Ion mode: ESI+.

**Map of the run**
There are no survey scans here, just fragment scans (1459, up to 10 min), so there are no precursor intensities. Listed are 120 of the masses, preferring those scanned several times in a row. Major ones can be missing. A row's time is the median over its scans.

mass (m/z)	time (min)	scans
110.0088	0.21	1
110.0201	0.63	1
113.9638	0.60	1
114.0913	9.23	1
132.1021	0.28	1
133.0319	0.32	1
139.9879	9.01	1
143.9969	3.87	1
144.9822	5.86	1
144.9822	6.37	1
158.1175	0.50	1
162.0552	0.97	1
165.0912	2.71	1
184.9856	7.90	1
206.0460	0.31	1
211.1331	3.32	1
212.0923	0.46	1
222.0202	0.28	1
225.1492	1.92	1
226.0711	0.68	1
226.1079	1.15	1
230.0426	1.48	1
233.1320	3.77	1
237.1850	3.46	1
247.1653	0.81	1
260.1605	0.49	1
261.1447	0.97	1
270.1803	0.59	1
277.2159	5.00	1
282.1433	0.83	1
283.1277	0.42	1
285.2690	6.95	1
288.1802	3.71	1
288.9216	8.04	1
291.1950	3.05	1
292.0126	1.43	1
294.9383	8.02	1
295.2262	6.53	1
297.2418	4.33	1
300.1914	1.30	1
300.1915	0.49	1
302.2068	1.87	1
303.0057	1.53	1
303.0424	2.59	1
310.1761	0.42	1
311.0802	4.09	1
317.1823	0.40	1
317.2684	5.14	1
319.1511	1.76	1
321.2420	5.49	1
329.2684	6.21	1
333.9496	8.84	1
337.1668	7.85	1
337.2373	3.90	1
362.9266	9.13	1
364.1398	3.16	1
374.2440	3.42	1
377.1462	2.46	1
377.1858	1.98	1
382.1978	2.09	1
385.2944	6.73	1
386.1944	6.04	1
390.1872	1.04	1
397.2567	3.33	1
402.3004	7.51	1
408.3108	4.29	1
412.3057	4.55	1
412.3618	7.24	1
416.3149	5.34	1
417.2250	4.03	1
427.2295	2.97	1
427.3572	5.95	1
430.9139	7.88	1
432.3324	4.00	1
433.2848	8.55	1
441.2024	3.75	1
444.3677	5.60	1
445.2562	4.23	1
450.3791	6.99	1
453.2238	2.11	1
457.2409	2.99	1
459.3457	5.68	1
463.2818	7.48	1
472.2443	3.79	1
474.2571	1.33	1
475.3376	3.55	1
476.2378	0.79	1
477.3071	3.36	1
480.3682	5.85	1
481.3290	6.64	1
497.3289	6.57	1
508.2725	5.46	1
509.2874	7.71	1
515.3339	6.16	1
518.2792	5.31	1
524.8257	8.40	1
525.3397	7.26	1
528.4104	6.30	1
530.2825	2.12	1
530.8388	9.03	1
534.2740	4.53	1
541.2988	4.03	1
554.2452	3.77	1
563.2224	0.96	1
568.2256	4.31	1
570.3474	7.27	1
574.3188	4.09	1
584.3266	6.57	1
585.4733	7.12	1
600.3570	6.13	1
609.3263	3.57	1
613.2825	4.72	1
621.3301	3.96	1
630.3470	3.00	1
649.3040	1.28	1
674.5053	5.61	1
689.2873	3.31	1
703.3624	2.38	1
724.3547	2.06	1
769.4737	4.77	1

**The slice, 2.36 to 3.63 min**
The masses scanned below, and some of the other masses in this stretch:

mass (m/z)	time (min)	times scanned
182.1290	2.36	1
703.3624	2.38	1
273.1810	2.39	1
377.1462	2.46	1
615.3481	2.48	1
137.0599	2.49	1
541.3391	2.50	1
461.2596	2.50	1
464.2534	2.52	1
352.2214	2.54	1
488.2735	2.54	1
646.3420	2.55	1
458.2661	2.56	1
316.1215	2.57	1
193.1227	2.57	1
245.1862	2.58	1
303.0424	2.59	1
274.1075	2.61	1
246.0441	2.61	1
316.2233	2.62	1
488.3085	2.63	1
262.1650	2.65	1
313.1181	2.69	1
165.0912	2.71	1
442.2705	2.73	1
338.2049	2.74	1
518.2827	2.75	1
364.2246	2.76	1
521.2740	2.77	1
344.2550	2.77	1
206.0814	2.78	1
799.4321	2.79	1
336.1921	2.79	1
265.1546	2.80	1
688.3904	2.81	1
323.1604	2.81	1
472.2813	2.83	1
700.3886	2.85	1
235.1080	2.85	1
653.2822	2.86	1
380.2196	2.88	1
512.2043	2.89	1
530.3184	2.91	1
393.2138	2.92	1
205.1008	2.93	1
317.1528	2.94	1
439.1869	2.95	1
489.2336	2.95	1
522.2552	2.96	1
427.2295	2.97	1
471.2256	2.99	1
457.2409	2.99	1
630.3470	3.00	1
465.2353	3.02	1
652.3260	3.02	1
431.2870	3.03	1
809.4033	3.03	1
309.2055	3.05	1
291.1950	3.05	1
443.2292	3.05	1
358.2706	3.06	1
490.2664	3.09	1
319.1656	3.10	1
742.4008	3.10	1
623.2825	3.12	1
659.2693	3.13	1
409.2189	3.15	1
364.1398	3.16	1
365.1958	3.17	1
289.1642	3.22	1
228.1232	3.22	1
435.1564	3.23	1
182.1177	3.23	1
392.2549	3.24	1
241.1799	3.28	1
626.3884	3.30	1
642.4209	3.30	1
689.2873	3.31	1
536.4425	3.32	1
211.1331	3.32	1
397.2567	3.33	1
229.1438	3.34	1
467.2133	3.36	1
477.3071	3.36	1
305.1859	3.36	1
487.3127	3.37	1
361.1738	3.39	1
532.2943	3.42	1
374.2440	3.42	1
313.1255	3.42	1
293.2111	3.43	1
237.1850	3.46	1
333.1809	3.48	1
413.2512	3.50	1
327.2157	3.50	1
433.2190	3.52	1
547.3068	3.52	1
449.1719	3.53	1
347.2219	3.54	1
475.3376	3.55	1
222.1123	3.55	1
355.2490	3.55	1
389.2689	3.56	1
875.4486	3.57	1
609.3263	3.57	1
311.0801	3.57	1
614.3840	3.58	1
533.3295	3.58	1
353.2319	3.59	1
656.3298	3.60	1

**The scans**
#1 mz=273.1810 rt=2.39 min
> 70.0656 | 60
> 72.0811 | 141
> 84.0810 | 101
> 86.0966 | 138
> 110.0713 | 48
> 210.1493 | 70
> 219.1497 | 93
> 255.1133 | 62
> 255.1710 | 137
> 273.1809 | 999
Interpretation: Best ion formula, uncertain: C13H25N2O4+.
Peaks: m/z 273.1809 C13H25N2O4+ precursor | m/z 255.1710 C13H23N2O3+ (H2O lost) | m/z 219.1497 C13H19N2O+ (3 H2O lost) | m/z 210.1493 C12H20NO2+ (CH5NO2 lost) | m/z 86.0966 C5H12N+ | m/z 84.0810 C5H10N+ | m/z 72.0811 C4H10N+ | m/z 70.0656 C4H8N+

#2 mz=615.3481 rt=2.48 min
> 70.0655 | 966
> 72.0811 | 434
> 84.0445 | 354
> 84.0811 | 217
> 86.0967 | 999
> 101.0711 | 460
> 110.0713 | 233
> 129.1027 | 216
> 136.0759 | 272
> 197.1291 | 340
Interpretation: Ion C26H47N8O9+, likely [M+H]+ of C26H46N8O9; structure open.
Peaks: m/z 197.1291 C10H17N2O2+ | m/z 136.0759 C8H10NO+ | m/z 129.1027 C6H13N2O+ | m/z 110.0713 C5H8N3+ | m/z 101.0711 C4H9N2O+ | m/z 86.0967 C5H12N+ | m/z 84.0811 C5H10N+ | m/z 84.0445 C4H6NO+ | m/z 72.0811 C4H10N+ | m/z 70.0655 C4H8N+

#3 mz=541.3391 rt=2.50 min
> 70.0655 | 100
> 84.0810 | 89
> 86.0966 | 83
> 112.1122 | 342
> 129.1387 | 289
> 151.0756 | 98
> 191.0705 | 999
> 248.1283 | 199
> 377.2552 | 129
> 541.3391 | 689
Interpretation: Ion C30H45N4O5+, likely [M+H]+ of C30H44N4O5; structure open.
Peaks: m/z 541.3391 C30H45N4O5+ precursor | m/z 377.2552 C20H33N4O3+ | m/z 248.1283 C14H18NO3+ | m/z 191.0705 C11H11O3+ | m/z 151.0756 C9H11O2+ | m/z 129.1387 C7H17N2+ | m/z 112.1122 C7H14N+ | m/z 86.0966 C5H12N+ | m/z 84.0810 C5H10N+ | m/z 70.0655 C4H8N+

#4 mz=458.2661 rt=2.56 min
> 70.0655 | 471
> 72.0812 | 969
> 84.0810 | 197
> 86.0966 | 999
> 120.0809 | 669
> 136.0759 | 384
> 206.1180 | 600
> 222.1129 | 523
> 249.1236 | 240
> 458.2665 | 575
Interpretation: Ion C21H37N4O7+, likely [M+H]+ of C21H36N4O7; structure open. What was isolated is the M+1 isotope of that ion.

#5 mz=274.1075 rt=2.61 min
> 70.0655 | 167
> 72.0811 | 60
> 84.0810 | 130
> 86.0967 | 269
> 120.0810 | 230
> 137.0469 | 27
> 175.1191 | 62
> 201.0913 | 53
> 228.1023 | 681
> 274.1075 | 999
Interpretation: Ion C15H16NO4+, likely [M+H]+ of C15H15NO4; structure open. Class: Carboxylic acids and derivatives.
Peaks: m/z 274.1075 C15H16NO4+ precursor | m/z 228.1023 C14H14NO2+ (CH2O2 lost) | m/z 201.0913 C13H13O2+ (C2H3NO2 lost) | m/z 120.0810 C8H10N+ | m/z 84.0810 C5H10N+ | m/z 72.0811 C4H10N+ | m/z 70.0655 C4H8N+

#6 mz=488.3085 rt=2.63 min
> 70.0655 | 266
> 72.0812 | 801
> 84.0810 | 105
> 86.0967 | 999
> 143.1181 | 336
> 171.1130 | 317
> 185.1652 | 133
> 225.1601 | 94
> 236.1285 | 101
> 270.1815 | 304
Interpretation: Ion C22H42N5O7+, likely [M+H]+ of C22H41N5O7; structure open. Class: Carboxylic acids and derivatives.
Peaks: m/z 270.1815 C13H24N3O3+ | m/z 236.1285 C13H18NO3+ | m/z 225.1601 C12H21N2O2+ | m/z 185.1652 C10H21N2O+ | m/z 171.1130 C8H15N2O2+ | m/z 143.1181 C7H15N2O+ | m/z 86.0967 C5H12N+ | m/z 84.0810 C5H10N+ | m/z 72.0812 C4H10N+ | m/z 70.0655 C4H8N+

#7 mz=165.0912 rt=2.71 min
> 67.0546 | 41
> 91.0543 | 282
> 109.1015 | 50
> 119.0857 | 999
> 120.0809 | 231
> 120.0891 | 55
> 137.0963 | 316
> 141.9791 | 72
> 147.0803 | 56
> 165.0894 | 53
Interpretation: The ion is best explained as C10H13O2+.
Peaks: m/z 165.0894 C10H13O2+ precursor | m/z 147.0803 C10H11O+ (H2O lost) | m/z 137.0963 C9H13O+ (CO lost) | m/z 119.0857 C9H11+ (CH2O2 lost) | m/z 109.1015 C8H13+ (C2O2 lost) | m/z 91.0543 C7H7+ (C3H6O2 lost) | m/z 67.0546 C5H7+ (C5H6O2 lost)

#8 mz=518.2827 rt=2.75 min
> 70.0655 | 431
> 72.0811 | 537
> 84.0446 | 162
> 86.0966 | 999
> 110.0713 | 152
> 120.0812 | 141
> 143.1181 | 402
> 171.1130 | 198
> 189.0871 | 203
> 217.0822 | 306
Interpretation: Ion C22H40N5O9+, likely [M+H]+ of C22H39N5O9; structure open. This scan alone may not settle the call.
Peaks: m/z 217.0822 C8H13N2O5+ | m/z 189.0871 C7H13N2O4+ | m/z 171.1130 C8H15N2O2+ | m/z 143.1181 C7H15N2O+ | m/z 120.0812 C8H10N+ | m/z 110.0713 C5H8N3+ | m/z 86.0966 C5H12N+ | m/z 84.0446 C4H6NO+ | m/z 72.0811 C4H10N+ | m/z 70.0655 C4H8N+

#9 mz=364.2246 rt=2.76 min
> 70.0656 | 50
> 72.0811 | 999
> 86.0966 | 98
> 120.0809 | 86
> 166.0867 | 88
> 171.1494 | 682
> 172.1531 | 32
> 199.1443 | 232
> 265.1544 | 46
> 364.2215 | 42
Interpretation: [M+H]+ of C19H29N3O4; probably Val-Val-Phe, CC(C)C(N)C(=O)NC(C(=O)NC(Cc1ccccc1)C(=O)O)C(C)C or a near isomer. Class: Polypeptides.
Peaks: m/z 364.2215 C19H30N3O4+ precursor | m/z 265.1544 C14H21N2O3+ (C5H9NO lost) | m/z 199.1443 C10H19N2O2+ | m/z 171.1494 C9H19N2O+ | m/z 166.0867 C9H12NO2+ | m/z 120.0809 C8H10N+ | m/z 86.0966 C5H12N+ | m/z 72.0811 C4H10N+ | m/z 70.0656 C4H8N+

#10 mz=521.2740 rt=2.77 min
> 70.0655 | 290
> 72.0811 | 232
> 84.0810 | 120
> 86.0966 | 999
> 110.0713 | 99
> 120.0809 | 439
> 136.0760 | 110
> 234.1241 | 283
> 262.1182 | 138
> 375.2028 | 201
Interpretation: Best ion formula, uncertain: C24H37N6O7+. This scan alone may not settle the call.
Peaks: m/z 375.2028 C19H27N4O4+ | m/z 262.1182 C13H16N3O3+ | m/z 234.1241 C12H16N3O2+ | m/z 136.0760 C8H10NO+ | m/z 120.0809 C8H10N+ | m/z 110.0713 C5H8N3+ | m/z 86.0966 C5H12N+ | m/z 84.0810 C5H10N+ | m/z 72.0811 C4H10N+ | m/z 70.0655 C4H8N+

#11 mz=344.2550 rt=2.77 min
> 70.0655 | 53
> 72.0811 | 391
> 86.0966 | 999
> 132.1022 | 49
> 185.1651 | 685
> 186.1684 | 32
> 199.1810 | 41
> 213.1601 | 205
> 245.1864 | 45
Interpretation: Ion C17H34N3O4+, likely [M+H]+ of C17H33N3O4; structure open. Class: Polypeptides.
Peaks: m/z 245.1864 C12H25N2O3+ (C5H9NO lost) | m/z 213.1601 C11H21N2O2+ | m/z 199.1810 C11H23N2O+ | m/z 185.1651 C10H21N2O+ | m/z 132.1022 C6H14NO2+ | m/z 86.0966 C5H12N+ | m/z 72.0811 C4H10N+ | m/z 70.0655 C4H8N+
Chance of each structure for C17H33N3O4 [M+H]+: 0.06 Val-Ile-Ile, CCC(C)C(NC(=O)C(NC(=O)C(N)C(C)C)C(C)CC)C(=O)O | 0.04 Val-Ile-Leu, CCC(C)C(NC(=O)C(N)C(C)C)C(=O)NC(CC(C)C)C(=O)O | 0.03 Val-Leu-Ile, CCC(C)C(NC(=O)C(CC(C)C)NC(=O)C(N)C(C)C)C(=O)O | 0.87 not listed

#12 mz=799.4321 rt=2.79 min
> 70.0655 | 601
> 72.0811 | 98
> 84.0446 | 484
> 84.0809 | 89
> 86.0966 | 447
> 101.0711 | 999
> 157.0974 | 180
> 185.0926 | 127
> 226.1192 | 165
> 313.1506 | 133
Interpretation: Ion C34H59N10O12+, likely [M+H]+ of C34H58N10O12; structure open.
Peaks: m/z 226.1192 C10H16N3O3+ | m/z 185.0926 C8H13N2O3+ | m/z 157.0974 C7H13N2O2+ | m/z 101.0711 C4H9N2O+ | m/z 86.0966 C5H12N+ | m/z 84.0809 C5H10N+ | m/z 84.0446 C4H6NO+ | m/z 72.0811 C4H10N+ | m/z 70.0655 C4H8N+

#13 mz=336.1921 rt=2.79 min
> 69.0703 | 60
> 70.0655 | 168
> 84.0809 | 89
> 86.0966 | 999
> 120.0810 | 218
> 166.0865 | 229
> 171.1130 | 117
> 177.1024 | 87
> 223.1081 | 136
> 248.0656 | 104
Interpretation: [M+H]+ of C17H25N3O4; a weak lead is Ile-Gly-Phe, CCC(C)C(N)C(=O)NCC(=O)NC(Cc1ccccc1)C(=O)O or something close to it. Class: Polypeptides.
Peaks: m/z 223.1081 C11H15N2O3+ | m/z 177.1024 C10H13N2O+ | m/z 171.1130 C8H15N2O2+ | m/z 166.0865 C9H12NO2+ | m/z 120.0810 C8H10N+ | m/z 86.0966 C5H12N+ | m/z 84.0809 C5H10N+ | m/z 70.0655 C4H8N+ | m/z 69.0703 C5H9+

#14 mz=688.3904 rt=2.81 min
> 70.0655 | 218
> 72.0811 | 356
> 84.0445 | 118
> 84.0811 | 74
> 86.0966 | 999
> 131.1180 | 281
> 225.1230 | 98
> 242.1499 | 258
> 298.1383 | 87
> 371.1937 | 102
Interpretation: Ion C30H54N7O11+, likely [M+H]+ of C30H53N7O11; structure open.
Peaks: m/z 242.1499 C11H20N3O3+ | m/z 225.1230 C11H17N2O3+ | m/z 131.1180 C6H15N2O+ | m/z 86.0966 C5H12N+ | m/z 84.0811 C5H10N+ | m/z 84.0445 C4H6NO+ | m/z 72.0811 C4H10N+ | m/z 70.0655 C4H8N+

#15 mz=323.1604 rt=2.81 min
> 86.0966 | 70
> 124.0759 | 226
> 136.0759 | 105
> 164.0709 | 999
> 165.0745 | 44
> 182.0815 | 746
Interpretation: Best ion formula, uncertain: C16H23N2O5+.
Peaks: m/z 182.0815 C9H12NO3+ | m/z 164.0709 C9H10NO2+ | m/z 136.0759 C8H10NO+ | m/z 124.0759 C7H10NO+ | m/z 86.0966 C5H12N+

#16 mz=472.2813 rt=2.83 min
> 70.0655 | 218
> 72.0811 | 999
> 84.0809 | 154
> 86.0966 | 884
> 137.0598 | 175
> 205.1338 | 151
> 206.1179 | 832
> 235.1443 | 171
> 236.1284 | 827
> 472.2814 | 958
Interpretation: Ion C26H38N3O5+, likely [M+H]+ of C26H37N3O5; structure open. Class: Phenols. This scan alone may not settle the call.
Peaks: m/z 472.2814 C26H38N3O5+ precursor | m/z 236.1284 C13H18NO3+ | m/z 235.1443 C13H19N2O2+ | m/z 206.1179 C12H16NO2+ | m/z 205.1338 C12H17N2O+ | m/z 137.0598 C8H9O2+ | m/z 86.0966 C5H12N+ | m/z 84.0809 C5H10N+ | m/z 72.0811 C4H10N+ | m/z 70.0655 C4H8N+
Chance of each structure for C26H37N3O5 [M+H]+: 0.11 COc1cc(CCC(=O)NCCCN(CCCCN)C(=O)CCc2ccc(O)cc2)ccc1O (in silico) | 0.04 COc1cc(CCC(=O)N(CCCCN)CCCNC(=O)CCc2ccc(O)cc2)ccc1O (in silico) | 0.85 not listed

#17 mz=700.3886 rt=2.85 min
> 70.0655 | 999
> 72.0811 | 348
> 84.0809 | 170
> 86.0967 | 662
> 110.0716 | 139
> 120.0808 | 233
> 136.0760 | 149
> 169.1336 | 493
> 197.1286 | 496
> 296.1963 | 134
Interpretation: Ion C31H54N7O11+, likely [M+H]+ of C31H53N7O11; structure open. Class: Polypeptides. This scan alone may not settle the call.
Peaks: m/z 296.1963 C15H26N3O3+ | m/z 197.1286 C10H17N2O2+ | m/z 169.1336 C9H17N2O+ | m/z 136.0760 C8H10NO+ | m/z 120.0808 C8H10N+ | m/z 110.0716 C5H8N3+ | m/z 86.0967 C5H12N+ | m/z 84.0809 C5H10N+ | m/z 72.0811 C4H10N+ | m/z 70.0655 C4H8N+

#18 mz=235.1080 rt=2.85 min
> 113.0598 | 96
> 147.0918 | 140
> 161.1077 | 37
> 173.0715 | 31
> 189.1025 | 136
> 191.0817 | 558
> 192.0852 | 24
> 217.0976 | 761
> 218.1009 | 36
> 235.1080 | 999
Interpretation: [M+H]+ of C12H14N2O3; best candidate, uncertain: 4-(2-hydroxyethyl)-6,7-dimethyl-1H-quinoxaline-2,3-dione, Cc1cc2[nH]c(=O)c(=O)n(CCO)c2cc1C.
Peaks: m/z 235.1080 C12H15N2O3+ precursor | m/z 217.0976 C12H13N2O2+ (H2O lost) | m/z 191.0817 C10H11N2O2+ (C2H4O lost) | m/z 189.1025 C11H13N2O+ (CH2O2 lost) | m/z 173.0715 C10H9N2O+ (C2H6O2 lost) | m/z 161.1077 C10H13N2+ (C2H2O3 lost) | m/z 147.0918 C9H11N2+ (C3H4O3 lost) | m/z 113.0598 C6H9O2+
Chance of each structure for C12H14N2O3 [M+H]+: 0.56 4-(2-hydroxyethyl)-6,7-dimethyl-1H-quinoxaline-2,3-dione, Cc1cc2[nH]c(=O)c(=O)n(CCO)c2cc1C | 0.44 not listed

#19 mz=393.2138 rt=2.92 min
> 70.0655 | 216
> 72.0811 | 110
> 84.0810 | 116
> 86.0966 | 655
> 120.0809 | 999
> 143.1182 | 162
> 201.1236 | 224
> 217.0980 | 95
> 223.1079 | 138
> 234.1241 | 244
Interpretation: Ion C19H29N4O5+, likely [M+H]+ of C19H28N4O5; structure open. Class: Polypeptides.
Peaks: m/z 234.1241 C12H16N3O2+ | m/z 223.1079 C11H15N2O3+ | m/z 217.0980 C12H13N2O2+ | m/z 201.1236 C9H17N2O3+ | m/z 143.1182 C7H15N2O+ | m/z 120.0809 C8H10N+ | m/z 86.0966 C5H12N+ | m/z 84.0810 C5H10N+ | m/z 72.0811 C4H10N+ | m/z 70.0655 C4H8N+

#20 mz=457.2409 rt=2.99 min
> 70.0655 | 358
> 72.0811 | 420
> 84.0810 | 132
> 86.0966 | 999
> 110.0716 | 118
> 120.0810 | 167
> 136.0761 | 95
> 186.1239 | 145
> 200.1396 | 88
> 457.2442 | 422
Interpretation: Small ions: 136.0761 C8H10NO+, 120.0810 C8H10N+, 86.0966 C5H12N+, 84.0810 C5H10N+, 72.0811 C4H10N+, 70.0655 C4H8N+.

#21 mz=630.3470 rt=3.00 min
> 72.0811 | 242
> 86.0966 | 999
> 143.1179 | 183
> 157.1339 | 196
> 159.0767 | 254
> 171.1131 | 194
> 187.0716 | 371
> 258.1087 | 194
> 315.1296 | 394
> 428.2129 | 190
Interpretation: Ion C27H48N7O10+, likely [M+H]+ of C27H47N7O10; structure open.
Peaks: m/z 187.0716 C7H11N2O4+ | m/z 171.1131 C8H15N2O2+ | m/z 159.0767 C6H11N2O3+ | m/z 157.1339 C8H17N2O+ | m/z 143.1179 C7H15N2O+ | m/z 86.0966 C5H12N+ | m/z 72.0811 C4H10N+

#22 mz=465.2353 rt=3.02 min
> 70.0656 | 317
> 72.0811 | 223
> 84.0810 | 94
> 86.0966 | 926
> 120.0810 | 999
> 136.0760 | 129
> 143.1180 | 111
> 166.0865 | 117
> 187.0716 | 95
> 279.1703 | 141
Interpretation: Ion C22H33N4O7+, likely [M+H]+ of C22H32N4O7; structure open. Class: Polypeptides.
Peaks: m/z 279.1703 C15H23N2O3+ | m/z 187.0716 C7H11N2O4+ | m/z 166.0865 C9H12NO2+ | m/z 143.1180 C7H15N2O+ | m/z 136.0760 C8H10NO+ | m/z 120.0810 C8H10N+ | m/z 86.0966 C5H12N+ | m/z 84.0810 C5H10N+ | m/z 72.0811 C4H10N+ | m/z 70.0656 C4H8N+

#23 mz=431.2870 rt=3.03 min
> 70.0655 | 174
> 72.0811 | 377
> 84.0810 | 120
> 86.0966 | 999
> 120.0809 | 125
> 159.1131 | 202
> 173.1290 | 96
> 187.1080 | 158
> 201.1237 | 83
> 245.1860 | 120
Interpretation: Best ion formula, uncertain: C20H39N4O6+. Another ion of the same compound would help confirm this.
Peaks: m/z 245.1860 C12H25N2O3+ | m/z 201.1237 C9H17N2O3+ | m/z 187.1080 C8H15N2O3+ | m/z 173.1290 C8H17N2O2+ | m/z 159.1131 C7H15N2O2+ | m/z 120.0809 C8H10N+ | m/z 86.0966 C5H12N+ | m/z 84.0810 C5H10N+ | m/z 72.0811 C4H10N+ | m/z 70.0655 C4H8N+

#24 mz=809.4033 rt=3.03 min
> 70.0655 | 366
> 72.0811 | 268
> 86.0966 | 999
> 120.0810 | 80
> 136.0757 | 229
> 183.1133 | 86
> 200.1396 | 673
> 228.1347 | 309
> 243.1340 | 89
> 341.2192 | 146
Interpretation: Ion C36H57N8O13+, likely [M+H]+ of C36H56N8O13; structure open. Class: Carboxylic acids and derivatives.
Peaks: m/z 243.1340 C11H19N2O4+ | m/z 228.1347 C10H18N3O3+ | m/z 200.1396 C9H18N3O2+ | m/z 183.1133 C9H15N2O2+ | m/z 136.0757 C8H10NO+ | m/z 120.0810 C8H10N+ | m/z 86.0966 C5H12N+ | m/z 72.0811 C4H10N+ | m/z 70.0655 C4H8N+

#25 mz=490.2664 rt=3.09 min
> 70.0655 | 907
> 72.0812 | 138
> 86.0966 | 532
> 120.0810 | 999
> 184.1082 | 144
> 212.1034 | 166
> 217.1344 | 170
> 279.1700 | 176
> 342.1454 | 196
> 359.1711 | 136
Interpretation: Ion C24H36N5O6+, likely [M+H]+ of C24H35N5O6; structure open.
Peaks: m/z 359.1711 C18H23N4O4+ | m/z 342.1454 C18H20N3O4+ | m/z 279.1700 C15H23N2O3+ | m/z 217.1344 C13H17N2O+ | m/z 212.1034 C9H14N3O3+ | m/z 184.1082 C8H14N3O2+ | m/z 120.0810 C8H10N+ | m/z 86.0966 C5H12N+ | m/z 72.0812 C4H10N+ | m/z 70.0655 C4H8N+
Chance of each structure for C24H35N5O6 [M+H]+: 0.08 CC(C)CC(NC(=O)C(Cc1ccccc1)NC(=O)C1CCCN1C(=O)C(N)CC(N)=O)C(=O)O (in silico) | 0.06 CCC(C)C(NC(=O)C(Cc1ccccc1)NC(=O)C1CCCN1C(=O)C(N)CC(N)=O)C(=O)O (in silico) | 0.86 not listed

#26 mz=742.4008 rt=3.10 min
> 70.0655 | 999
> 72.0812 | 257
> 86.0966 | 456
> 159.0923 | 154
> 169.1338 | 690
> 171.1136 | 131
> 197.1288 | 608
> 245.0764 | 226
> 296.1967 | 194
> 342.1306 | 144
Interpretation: Ion C33H56N7O12+, likely [M+H]+ of C33H55N7O12; structure open.
Peaks: m/z 296.1967 C15H26N3O3+ | m/z 245.0764 C9H13N2O6+ | m/z 197.1288 C10H17N2O2+ | m/z 171.1136 C8H15N2O2+ | m/z 169.1338 C9H17N2O+ | m/z 159.0923 C10H11N2+ | m/z 86.0966 C5H12N+ | m/z 72.0812 C4H10N+ | m/z 70.0655 C4H8N+

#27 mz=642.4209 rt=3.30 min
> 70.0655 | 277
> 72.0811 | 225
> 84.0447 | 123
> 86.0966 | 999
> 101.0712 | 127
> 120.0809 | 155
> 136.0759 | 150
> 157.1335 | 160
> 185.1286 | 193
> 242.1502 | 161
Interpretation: Ion formula C30H56N7O8+; adduct and structure open. Class: Carboxylic acids and derivatives.
Peaks: m/z 242.1502 C11H20N3O3+ | m/z 185.1286 C9H17N2O2+ | m/z 157.1335 C8H17N2O+ | m/z 136.0759 C8H10NO+ | m/z 120.0809 C8H10N+ | m/z 101.0712 C4H9N2O+ | m/z 86.0966 C5H12N+ | m/z 84.0447 C4H6NO+ | m/z 72.0811 C4H10N+ | m/z 70.0655 C4H8N+

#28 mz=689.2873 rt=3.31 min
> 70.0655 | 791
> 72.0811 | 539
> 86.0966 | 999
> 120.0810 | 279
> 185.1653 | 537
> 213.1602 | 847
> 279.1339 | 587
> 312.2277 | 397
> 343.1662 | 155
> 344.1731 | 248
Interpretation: Best formula C29H44N4O15 as [M+H]+; not identified further.
Peaks: m/z 344.1731 C19H24N2O4+• | m/z 343.1662 C19H23N2O4+ | m/z 312.2277 C16H30N3O3+ | m/z 279.1339 C14H19N2O4+ | m/z 213.1602 C11H21N2O2+ | m/z 185.1653 C10H21N2O+ | m/z 120.0810 C8H10N+ | m/z 86.0966 C5H12N+ | m/z 72.0811 C4H10N+ | m/z 70.0655 C4H8N+

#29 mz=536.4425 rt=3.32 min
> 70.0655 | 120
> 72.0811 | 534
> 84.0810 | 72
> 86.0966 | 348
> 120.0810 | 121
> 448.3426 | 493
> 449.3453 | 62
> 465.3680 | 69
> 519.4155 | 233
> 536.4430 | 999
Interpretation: Ion formula C31H58N3O4+; adduct and structure open.
Peaks: m/z 536.4430 C31H58N3O4+ precursor | m/z 519.4155 C31H55N2O4+ (NH3 lost) | m/z 465.3680 C27H49N2O4+ (C4H9N lost) | m/z 448.3426 C27H46NO4+ (C4H12N2 lost) | m/z 120.0810 C8H10N+ | m/z 86.0966 C5H12N+ | m/z 84.0810 C5H10N+ | m/z 72.0811 C4H10N+ | m/z 70.0655 C4H8N+

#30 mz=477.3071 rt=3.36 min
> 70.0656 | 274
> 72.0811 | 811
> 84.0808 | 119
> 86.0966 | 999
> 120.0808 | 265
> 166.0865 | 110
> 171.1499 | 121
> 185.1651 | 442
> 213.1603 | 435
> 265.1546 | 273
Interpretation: Ion C25H41N4O5+, likely [M+H]+ of C25H40N4O5; structure open. Class: Polypeptides.
Peaks: m/z 265.1546 C14H21N2O3+ | m/z 213.1603 C11H21N2O2+ | m/z 185.1651 C10H21N2O+ | m/z 171.1499 C9H19N2O+ | m/z 166.0865 C9H12NO2+ | m/z 120.0808 C8H10N+ | m/z 86.0966 C5H12N+ | m/z 84.0808 C5H10N+ | m/z 72.0811 C4H10N+ | m/z 70.0656 C4H8N+
Chance of each structure for C25H40N4O5 [M+H]+: 0.19 CCC(C)C(N)C(=O)NC(C(=O)NC(C(=O)NC(Cc1ccccc1)C(=O)O)C(C)C)C(C)C (in silico) | 0.03 CC(C)CC(N)C(=O)NC(C(=O)NC(C(=O)NC(Cc1ccccc1)C(=O)O)C(C)C)C(C)C (in silico) | 0.78 not listed

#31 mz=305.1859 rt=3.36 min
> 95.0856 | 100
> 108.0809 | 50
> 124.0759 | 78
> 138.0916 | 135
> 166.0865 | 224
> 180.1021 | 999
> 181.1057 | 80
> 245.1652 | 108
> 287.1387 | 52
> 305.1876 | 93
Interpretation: Ion formula C17H25N2O3+; adduct and structure open.
Peaks: m/z 305.1876 C17H25N2O3+ precursor | m/z 245.1652 C15H21N2O+ (C2H4O2 lost) | m/z 180.1021 C10H14NO2+ | m/z 166.0865 C9H12NO2+ | m/z 138.0916 C8H12NO+ | m/z 124.0759 C7H10NO+ | m/z 108.0809 C7H10N+ | m/z 95.0856 C7H11+

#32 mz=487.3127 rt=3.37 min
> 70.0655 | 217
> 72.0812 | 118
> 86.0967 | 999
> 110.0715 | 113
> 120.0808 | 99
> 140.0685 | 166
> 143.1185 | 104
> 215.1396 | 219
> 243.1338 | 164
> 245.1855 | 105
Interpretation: Ion C23H43N4O7+, likely [M+H]+ of C23H42N4O7; structure open.
Peaks: m/z 245.1855 C12H25N2O3+ | m/z 243.1338 C11H19N2O4+ | m/z 215.1396 C10H19N2O3+ | m/z 143.1185 C7H15N2O+ | m/z 140.0685 C5H8N4O+• | m/z 120.0808 C8H10N+ | m/z 110.0715 C5H8N3+ | m/z 86.0967 C5H12N+ | m/z 72.0812 C4H10N+ | m/z 70.0655 C4H8N+

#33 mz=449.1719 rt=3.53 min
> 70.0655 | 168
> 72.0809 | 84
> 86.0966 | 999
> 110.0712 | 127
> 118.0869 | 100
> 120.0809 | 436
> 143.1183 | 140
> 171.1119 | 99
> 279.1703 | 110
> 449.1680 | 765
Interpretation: Small ions: 143.1183 C7H15N2O+, 120.0809 C8H10N+, 118.0869 C5H12NO2+, 110.0712 C5H8N3+, 86.0966 C5H12N+, 72.0809 C4H10N+, 70.0655 C4H8N+.

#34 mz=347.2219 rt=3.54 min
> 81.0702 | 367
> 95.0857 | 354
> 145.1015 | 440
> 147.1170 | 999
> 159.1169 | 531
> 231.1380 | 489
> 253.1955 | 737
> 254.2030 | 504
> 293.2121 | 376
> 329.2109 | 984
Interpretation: Precursor loses H2O to 329.2109. Small ions: 159.1169 C12H15+, 147.1170 C11H15+, 145.1015 C11H13+, 95.0857 C7H11+, 81.0702 C6H9+.

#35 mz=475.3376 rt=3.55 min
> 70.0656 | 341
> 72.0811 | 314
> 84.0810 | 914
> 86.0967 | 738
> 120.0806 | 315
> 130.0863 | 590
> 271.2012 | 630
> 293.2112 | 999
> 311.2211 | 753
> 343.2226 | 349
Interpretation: Best ion formula, uncertain: C24H47N2O7+.
Peaks: m/z 343.2226 C17H31N2O5+ | m/z 311.2211 C18H31O4+ | m/z 271.2012 C14H27N2O3+ | m/z 130.0863 C6H12NO2+ | m/z 120.0806 C8H10N+ | m/z 86.0967 C5H12N+ | m/z 84.0810 C5H10N+ | m/z 72.0811 C4H10N+ | m/z 70.0656 C4H8N+

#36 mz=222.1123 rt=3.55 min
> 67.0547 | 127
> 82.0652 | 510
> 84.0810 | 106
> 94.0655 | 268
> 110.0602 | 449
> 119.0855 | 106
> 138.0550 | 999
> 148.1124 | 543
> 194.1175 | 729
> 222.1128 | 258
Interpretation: Ion C12H16NO3+, likely [M+H]+ of C12H15NO3; structure open.
Peaks: m/z 222.1128 C12H16NO3+ precursor | m/z 194.1175 C11H16NO2+ (CO lost) | m/z 148.1124 C10H14N+ (C2H2O3 lost) | m/z 138.0550 C7H8NO2+ (C5H8O lost) | m/z 119.0855 C9H11+ | m/z 110.0602 C6H8NO+ | m/z 94.0655 C6H8N+ | m/z 84.0810 C5H10N+ | m/z 82.0652 C5H8N+ | m/z 67.0547 C5H7+
Chance of each structure for C12H15NO3 [M+H]+: 0.42 CCC(C)C1C(=O)OCc2ccc(C=O)n21 | 0.03 Cc1ccc(C=O)n1C1C(=O)OC(C)C1C (in silico) | 0.55 not listed

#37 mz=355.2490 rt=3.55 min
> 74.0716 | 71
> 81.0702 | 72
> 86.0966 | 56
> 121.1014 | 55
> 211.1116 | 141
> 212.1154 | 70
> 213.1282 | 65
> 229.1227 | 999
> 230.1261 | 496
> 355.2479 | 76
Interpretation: Best ion formula, uncertain: C20H35O5+. This scan alone may not settle the call. Some main peaks are unassigned, so the spectrum may be mixed.

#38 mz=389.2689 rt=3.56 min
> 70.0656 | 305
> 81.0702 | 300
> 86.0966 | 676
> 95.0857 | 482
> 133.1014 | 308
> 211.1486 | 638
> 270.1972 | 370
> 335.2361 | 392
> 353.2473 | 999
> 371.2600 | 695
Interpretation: Precursor loses H2O to 371.2600, 2 H2O to 353.2473, 3 H2O to 335.2361. Small ions: 133.1014 C10H13+, 95.0857 C7H11+, 86.0966 C5H12N+, 81.0702 C6H9+, 70.0656 C4H8N+.

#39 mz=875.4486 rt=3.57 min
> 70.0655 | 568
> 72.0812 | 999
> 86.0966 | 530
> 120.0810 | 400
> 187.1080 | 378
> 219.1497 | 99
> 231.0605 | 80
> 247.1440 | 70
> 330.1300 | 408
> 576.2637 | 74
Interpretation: Best ion formula, uncertain: C41H63N8O13+.
Peaks: m/z 247.1440 C14H19N2O2+ | m/z 231.0605 C8H11N2O6+ | m/z 219.1497 C13H19N2O+ | m/z 187.1080 C8H15N2O3+ | m/z 120.0810 C8H10N+ | m/z 86.0966 C5H12N+ | m/z 72.0812 C4H10N+ | m/z 70.0655 C4H8N+

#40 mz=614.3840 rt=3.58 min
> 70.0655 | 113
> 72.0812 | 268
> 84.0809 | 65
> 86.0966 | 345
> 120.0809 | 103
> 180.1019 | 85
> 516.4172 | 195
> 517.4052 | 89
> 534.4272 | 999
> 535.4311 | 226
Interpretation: Precursor loses SO3 to 534.4272. Small ions: 120.0809 C8H10N+, 86.0966 C5H12N+, 84.0809 C5H10N+, 72.0812 C4H10N+, 70.0655 C4H8N+.

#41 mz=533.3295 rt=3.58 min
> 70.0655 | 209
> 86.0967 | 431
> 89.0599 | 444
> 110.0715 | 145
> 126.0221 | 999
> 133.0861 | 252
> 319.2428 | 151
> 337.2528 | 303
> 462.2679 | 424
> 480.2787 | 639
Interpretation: Small ions: 89.0599 C4H9O2+, 86.0967 C5H12N+, 70.0655 C4H8N+.

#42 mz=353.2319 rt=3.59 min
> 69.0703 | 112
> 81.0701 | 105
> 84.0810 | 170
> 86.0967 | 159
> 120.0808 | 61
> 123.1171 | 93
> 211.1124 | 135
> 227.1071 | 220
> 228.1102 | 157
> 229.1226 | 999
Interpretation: Small ions: 123.1171 C9H15+, 120.0808 C8H10N+, 86.0967 C5H12N+, 84.0810 C5H10N+, 81.0701 C6H9+, 69.0703 C5H9+.

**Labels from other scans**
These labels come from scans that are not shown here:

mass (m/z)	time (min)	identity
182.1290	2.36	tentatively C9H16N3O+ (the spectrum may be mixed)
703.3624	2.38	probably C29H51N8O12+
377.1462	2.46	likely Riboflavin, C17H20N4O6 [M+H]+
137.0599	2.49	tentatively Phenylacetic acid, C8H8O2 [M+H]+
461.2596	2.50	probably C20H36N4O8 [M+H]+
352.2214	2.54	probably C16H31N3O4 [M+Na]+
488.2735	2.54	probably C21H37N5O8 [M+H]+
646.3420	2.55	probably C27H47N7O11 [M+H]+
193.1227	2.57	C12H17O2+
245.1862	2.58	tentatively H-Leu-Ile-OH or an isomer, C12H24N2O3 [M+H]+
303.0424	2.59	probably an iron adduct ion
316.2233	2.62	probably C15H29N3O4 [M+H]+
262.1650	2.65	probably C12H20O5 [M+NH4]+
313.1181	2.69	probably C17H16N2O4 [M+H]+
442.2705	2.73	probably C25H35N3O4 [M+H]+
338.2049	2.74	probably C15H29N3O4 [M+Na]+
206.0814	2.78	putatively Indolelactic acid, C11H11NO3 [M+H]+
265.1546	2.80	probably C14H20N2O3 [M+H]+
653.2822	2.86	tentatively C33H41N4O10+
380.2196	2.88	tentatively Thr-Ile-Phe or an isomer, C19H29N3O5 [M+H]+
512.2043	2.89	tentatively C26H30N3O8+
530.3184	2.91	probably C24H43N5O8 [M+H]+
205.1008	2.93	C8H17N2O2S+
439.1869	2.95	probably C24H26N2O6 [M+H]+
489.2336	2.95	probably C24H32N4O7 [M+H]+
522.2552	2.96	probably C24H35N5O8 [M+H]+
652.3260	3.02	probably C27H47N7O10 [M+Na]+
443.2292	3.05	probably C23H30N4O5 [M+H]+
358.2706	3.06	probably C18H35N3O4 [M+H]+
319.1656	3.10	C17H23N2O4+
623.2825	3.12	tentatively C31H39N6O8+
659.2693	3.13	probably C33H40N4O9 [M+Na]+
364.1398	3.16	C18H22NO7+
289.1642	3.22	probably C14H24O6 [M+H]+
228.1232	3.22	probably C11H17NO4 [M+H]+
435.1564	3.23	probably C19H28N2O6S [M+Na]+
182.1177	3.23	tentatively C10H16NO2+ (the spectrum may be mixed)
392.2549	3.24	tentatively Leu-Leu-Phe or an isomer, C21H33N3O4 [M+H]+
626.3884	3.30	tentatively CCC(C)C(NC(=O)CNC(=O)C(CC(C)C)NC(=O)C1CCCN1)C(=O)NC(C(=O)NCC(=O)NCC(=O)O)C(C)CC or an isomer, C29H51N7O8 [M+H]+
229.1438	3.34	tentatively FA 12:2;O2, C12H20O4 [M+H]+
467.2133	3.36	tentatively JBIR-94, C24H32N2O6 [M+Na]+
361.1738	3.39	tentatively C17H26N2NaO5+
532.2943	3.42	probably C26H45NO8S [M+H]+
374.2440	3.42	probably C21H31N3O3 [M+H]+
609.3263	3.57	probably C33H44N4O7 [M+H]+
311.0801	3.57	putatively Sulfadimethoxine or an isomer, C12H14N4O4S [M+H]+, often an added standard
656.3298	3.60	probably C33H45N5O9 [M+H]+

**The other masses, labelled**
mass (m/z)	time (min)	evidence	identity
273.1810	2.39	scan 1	tentatively C13H25N2O4+
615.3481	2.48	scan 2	probably C26H46N8O9 [M+H]+
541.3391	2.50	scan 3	probably C30H44N4O5 [M+H]+
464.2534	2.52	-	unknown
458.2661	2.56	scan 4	perhaps an isotope peak of C21H37N4O7+
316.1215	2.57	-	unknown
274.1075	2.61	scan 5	probably C15H15NO4 [M+H]+
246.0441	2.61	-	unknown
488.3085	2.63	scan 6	probably C22H41N5O7 [M+H]+
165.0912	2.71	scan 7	C10H13O2+
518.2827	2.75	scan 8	probably C22H39N5O9 [M+H]+
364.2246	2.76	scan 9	likely Val-Val-Phe or an isomer, C19H29N3O4 [M+H]+
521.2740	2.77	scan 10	tentatively C24H37N6O7+
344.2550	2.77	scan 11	probably C17H33N3O4 [M+H]+
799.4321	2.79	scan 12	probably C34H58N10O12 [M+H]+
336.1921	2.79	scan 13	tentatively Ile-Gly-Phe or an isomer, C17H25N3O4 [M+H]+
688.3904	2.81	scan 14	probably C30H53N7O11 [M+H]+
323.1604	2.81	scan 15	tentatively C16H23N2O5+
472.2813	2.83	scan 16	probably C26H37N3O5 [M+H]+
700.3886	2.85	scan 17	probably C31H53N7O11 [M+H]+
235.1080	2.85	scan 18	tentatively 4-(2-hydroxyethyl)-6,7-dimethyl-1H-quinoxaline-2,3-dione, C12H14N2O3 [M+H]+
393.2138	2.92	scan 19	probably C19H28N4O5 [M+H]+
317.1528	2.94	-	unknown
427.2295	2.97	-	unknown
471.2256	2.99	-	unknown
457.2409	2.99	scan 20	unknown
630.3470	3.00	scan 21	probably C27H47N7O10 [M+H]+
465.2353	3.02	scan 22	probably C22H32N4O7 [M+H]+
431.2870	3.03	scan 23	tentatively C20H39N4O6+
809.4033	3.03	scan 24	probably C36H56N8O13 [M+H]+
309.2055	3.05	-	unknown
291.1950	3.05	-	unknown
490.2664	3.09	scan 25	probably C24H35N5O6 [M+H]+
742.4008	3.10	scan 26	probably C33H55N7O12 [M+H]+
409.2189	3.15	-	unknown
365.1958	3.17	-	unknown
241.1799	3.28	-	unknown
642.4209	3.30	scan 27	C30H56N7O8+
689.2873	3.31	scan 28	probably C29H44N4O15 [M+H]+
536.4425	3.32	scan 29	C31H58N3O4+
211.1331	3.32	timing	probably [M+H-H2O]+ of the molecule that gives 229.1438 (tentatively FA 12:2;O2)
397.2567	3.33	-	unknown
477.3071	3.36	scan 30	probably C25H40N4O5 [M+H]+
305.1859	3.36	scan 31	C17H25N2O3+
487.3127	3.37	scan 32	probably C23H42N4O7 [M+H]+
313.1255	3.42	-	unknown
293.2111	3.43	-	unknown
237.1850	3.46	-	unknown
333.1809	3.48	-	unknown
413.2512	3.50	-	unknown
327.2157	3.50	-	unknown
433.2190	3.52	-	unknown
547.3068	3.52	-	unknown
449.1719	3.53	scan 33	unknown
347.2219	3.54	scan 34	unknown
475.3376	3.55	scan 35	tentatively C24H47N2O7+
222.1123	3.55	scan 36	probably C12H15NO3 [M+H]+
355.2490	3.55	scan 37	tentatively C20H35O5+ (the spectrum may be mixed)
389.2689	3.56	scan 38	unknown
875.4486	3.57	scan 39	tentatively C41H63N8O13+
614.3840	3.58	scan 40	unknown
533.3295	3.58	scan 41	unknown
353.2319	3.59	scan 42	unknown

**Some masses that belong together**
- At 3.34 min, 2 masses probably come from one molecule, tentatively FA 12:2;O2 (C12H20O4): 229.1438 [M+H]+ and 211.1331 [M+H-H2O]+.